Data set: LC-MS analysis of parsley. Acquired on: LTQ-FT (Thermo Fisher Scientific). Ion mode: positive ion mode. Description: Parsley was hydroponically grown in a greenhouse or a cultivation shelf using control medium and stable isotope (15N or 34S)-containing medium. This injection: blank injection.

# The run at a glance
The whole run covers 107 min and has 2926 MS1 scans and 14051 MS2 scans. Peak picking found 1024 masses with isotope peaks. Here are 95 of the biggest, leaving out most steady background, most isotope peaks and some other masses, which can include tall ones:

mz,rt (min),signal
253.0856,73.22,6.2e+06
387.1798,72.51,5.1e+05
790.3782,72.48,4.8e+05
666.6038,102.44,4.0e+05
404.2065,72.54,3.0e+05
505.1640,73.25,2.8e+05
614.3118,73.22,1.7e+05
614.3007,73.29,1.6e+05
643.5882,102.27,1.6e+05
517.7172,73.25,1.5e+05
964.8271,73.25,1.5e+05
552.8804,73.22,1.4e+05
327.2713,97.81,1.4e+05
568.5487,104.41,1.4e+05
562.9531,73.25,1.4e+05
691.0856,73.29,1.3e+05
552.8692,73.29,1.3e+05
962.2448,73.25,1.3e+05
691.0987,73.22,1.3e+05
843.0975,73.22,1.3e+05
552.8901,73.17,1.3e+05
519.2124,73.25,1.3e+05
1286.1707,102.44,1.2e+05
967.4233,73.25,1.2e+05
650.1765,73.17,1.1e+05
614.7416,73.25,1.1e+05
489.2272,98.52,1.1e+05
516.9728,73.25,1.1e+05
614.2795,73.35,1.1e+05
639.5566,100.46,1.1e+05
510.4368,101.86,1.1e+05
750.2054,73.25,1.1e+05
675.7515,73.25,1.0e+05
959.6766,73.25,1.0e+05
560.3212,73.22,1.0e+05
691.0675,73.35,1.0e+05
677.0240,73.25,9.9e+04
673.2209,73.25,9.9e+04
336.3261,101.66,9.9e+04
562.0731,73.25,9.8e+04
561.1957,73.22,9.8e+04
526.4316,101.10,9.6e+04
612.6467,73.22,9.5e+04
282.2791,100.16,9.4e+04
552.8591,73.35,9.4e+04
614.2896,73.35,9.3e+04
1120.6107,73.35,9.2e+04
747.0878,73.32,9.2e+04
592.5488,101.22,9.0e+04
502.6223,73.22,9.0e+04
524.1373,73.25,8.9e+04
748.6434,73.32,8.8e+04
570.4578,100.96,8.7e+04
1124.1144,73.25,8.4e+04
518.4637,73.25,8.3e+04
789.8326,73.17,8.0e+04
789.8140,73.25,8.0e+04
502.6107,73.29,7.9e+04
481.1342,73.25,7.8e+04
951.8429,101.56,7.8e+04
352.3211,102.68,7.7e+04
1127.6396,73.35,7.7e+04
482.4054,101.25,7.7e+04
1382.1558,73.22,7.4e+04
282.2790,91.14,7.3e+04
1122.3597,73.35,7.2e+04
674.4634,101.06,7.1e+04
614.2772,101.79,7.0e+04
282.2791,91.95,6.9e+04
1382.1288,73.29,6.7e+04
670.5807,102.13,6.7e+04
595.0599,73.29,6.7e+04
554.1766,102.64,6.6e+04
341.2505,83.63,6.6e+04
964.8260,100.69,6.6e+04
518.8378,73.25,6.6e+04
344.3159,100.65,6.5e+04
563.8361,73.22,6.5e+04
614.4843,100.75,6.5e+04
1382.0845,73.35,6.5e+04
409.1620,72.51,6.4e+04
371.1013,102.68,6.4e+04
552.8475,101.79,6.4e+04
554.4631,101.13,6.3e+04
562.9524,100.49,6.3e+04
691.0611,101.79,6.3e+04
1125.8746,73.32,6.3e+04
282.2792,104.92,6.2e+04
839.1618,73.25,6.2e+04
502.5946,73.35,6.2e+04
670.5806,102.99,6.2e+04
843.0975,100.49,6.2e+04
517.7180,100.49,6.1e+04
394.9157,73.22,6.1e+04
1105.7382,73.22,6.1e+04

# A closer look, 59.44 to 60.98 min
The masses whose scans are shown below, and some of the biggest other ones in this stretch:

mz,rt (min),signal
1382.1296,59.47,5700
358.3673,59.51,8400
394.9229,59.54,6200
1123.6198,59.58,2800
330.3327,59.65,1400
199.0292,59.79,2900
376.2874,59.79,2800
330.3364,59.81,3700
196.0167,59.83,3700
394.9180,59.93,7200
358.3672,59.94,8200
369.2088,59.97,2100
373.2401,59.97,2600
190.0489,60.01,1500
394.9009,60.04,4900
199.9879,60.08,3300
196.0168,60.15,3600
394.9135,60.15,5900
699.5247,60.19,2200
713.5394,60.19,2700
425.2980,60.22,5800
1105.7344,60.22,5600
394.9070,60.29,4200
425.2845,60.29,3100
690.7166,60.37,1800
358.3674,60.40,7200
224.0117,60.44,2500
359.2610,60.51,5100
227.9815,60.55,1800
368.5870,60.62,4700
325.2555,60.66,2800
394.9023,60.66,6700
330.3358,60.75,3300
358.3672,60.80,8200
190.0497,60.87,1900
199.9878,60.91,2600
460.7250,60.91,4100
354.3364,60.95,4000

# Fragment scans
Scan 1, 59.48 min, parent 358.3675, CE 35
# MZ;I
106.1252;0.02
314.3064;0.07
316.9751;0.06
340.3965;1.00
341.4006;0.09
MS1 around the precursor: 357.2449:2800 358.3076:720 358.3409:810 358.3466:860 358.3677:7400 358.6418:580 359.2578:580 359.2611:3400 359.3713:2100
Tentative composition C22H48NO2+. Some main peaks are unassigned, so the spectrum may be mixed.

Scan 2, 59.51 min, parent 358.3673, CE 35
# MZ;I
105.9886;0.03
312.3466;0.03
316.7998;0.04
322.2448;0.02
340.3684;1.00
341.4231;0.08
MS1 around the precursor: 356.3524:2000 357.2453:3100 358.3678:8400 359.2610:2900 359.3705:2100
Tentative composition C22H48NO2+. Some main peaks are unassigned, so the spectrum may be mixed.

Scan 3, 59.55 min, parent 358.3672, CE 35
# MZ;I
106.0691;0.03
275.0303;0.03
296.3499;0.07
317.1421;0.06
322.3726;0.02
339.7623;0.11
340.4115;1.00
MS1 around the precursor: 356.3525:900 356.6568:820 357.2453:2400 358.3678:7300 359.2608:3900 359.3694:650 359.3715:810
Tentative composition C22H48NO2+. Some main peaks are unassigned, so the spectrum may be mixed.

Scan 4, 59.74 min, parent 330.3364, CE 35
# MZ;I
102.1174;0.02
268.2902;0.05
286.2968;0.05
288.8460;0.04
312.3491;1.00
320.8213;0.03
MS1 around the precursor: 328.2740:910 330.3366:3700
Tentative composition C20H44NO2+. This scan alone may not settle the call. Some main peaks are unassigned, so the spectrum may be mixed.

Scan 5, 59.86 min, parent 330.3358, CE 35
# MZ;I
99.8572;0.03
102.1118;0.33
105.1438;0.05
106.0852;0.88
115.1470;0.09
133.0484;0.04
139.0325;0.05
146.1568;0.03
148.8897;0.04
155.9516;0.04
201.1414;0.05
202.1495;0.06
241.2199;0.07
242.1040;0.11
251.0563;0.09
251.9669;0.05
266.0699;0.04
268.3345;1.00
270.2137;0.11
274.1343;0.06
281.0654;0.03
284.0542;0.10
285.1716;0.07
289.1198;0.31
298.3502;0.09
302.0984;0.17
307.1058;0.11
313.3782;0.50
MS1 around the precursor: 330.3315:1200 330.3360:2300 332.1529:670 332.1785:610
Tentative composition C20H44NO2+. This scan alone may not settle the call.

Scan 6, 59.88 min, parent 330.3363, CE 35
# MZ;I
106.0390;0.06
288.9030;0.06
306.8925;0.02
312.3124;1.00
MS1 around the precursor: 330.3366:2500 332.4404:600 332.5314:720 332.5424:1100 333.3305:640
Tentative composition C20H44NO2+. Some main peaks are unassigned, so the spectrum may be mixed.

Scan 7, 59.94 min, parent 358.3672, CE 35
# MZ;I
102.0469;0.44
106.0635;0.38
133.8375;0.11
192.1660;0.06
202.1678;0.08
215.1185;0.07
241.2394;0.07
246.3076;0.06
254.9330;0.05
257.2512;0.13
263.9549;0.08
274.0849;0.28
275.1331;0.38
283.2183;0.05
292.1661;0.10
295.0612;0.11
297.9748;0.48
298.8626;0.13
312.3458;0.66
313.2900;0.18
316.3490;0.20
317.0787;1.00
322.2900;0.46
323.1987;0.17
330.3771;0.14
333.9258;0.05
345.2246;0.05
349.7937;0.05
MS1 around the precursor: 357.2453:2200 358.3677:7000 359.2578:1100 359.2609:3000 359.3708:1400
Tentative composition C22H48NO2+. Some main peaks are unassigned, so the spectrum may be mixed.

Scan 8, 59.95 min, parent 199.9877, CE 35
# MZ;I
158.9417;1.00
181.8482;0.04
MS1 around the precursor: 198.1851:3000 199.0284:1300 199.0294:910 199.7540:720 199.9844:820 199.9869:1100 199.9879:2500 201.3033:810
Likely inorganic or metal-containing ion. This scan alone may not settle the call. Estimated probability 0.78. The spectrum may be mixed.

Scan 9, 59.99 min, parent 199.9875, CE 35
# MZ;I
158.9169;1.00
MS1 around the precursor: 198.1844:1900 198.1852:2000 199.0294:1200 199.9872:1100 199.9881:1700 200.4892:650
Likely inorganic or metal-containing ion. This scan alone may not settle the call. Estimated probability 0.78.

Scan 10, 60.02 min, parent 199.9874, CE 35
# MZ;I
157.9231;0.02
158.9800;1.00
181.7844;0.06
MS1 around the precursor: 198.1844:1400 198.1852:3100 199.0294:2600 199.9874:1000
Likely inorganic or metal-containing ion. This scan alone may not settle the call. Estimated probability 0.78.

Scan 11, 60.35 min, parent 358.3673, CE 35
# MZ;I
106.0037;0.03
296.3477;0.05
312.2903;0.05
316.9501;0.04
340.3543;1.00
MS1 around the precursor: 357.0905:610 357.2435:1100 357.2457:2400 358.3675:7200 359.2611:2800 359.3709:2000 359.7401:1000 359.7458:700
Tentative composition C22H48NO2+.

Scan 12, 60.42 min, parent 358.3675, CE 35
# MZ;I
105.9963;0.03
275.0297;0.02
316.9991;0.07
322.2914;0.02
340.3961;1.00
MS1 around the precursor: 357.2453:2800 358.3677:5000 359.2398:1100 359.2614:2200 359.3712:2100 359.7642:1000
Tentative composition C22H48NO2+. Some main peaks are unassigned, so the spectrum may be mixed.

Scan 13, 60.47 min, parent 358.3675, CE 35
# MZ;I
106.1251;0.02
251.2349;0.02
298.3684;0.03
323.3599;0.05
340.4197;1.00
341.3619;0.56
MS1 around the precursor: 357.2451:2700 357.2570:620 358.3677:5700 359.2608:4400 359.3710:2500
Tentative composition C22H48NO2+. Some main peaks are unassigned, so the spectrum may be mixed.

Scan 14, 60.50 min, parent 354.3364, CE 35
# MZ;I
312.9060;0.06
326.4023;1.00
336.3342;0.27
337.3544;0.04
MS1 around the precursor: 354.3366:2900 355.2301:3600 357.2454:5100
Tentative composition C22H44NO2+. Some main peaks are unassigned, so the spectrum may be mixed.

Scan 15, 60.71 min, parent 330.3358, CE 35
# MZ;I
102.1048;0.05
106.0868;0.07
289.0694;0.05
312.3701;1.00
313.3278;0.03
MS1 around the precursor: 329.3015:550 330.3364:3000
Tentative composition C20H44NO2+. Some main peaks are unassigned, so the spectrum may be mixed.

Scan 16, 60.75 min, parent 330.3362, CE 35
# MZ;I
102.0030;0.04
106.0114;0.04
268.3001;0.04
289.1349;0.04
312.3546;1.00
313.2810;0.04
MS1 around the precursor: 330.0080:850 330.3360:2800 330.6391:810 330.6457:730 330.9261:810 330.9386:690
Tentative composition C20H44NO2+. Some main peaks are unassigned, so the spectrum may be mixed. The spectrum may be mixed.

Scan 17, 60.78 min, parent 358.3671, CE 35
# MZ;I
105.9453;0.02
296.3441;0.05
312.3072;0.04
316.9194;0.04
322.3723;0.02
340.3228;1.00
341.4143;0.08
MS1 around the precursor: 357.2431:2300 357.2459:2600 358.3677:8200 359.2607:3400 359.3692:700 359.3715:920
Tentative composition C22H48NO2+. Some main peaks are unassigned, so the spectrum may be mixed.

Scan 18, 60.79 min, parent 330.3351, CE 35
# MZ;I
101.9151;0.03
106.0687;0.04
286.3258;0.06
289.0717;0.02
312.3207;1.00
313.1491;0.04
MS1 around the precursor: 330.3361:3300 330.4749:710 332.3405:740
Tentative composition C20H44NO2+. This scan alone may not settle the call.

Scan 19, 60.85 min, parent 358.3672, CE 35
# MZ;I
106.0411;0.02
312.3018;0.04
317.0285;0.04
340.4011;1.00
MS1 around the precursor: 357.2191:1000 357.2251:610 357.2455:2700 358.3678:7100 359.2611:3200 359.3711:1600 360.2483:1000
Tentative composition C22H48NO2+. Some main peaks are unassigned, so the spectrum may be mixed.

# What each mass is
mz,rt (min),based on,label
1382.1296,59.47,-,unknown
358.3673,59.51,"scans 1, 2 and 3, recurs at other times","tentatively C22H48NO2+ (the spectrum may be mixed) (perhaps background, or a peak's tail)"
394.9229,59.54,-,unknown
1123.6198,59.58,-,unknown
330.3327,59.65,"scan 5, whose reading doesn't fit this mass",unknown
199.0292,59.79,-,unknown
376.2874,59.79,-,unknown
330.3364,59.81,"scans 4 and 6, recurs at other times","tentatively C20H44NO2+ (the spectrum may be mixed) (perhaps background, or a peak's tail)"
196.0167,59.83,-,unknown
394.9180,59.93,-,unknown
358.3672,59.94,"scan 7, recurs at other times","tentatively C22H48NO2+ (the spectrum may be mixed) (perhaps background, or a peak's tail)"
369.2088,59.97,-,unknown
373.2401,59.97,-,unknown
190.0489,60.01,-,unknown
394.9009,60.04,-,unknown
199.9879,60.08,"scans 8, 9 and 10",probably an inorganic or metal-containing ion
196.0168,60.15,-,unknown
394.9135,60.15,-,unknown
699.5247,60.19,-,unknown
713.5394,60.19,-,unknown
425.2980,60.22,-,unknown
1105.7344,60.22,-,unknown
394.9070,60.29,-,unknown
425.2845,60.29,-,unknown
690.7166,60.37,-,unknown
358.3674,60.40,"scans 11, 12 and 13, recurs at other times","tentatively C22H48NO2+ (perhaps background, or a peak's tail)"
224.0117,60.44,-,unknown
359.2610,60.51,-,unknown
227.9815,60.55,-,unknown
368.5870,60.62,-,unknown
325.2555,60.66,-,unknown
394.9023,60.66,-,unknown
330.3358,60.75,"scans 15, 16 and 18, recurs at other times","tentatively C20H44NO2+ (the spectrum may be mixed) (perhaps background, or a peak's tail)"
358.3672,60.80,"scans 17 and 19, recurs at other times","tentatively C22H48NO2+ (the spectrum may be mixed) (perhaps background, or a peak's tail)"
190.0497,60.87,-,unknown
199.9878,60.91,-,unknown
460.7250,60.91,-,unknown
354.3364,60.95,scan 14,tentatively C22H44NO2+ (the spectrum may be mixed)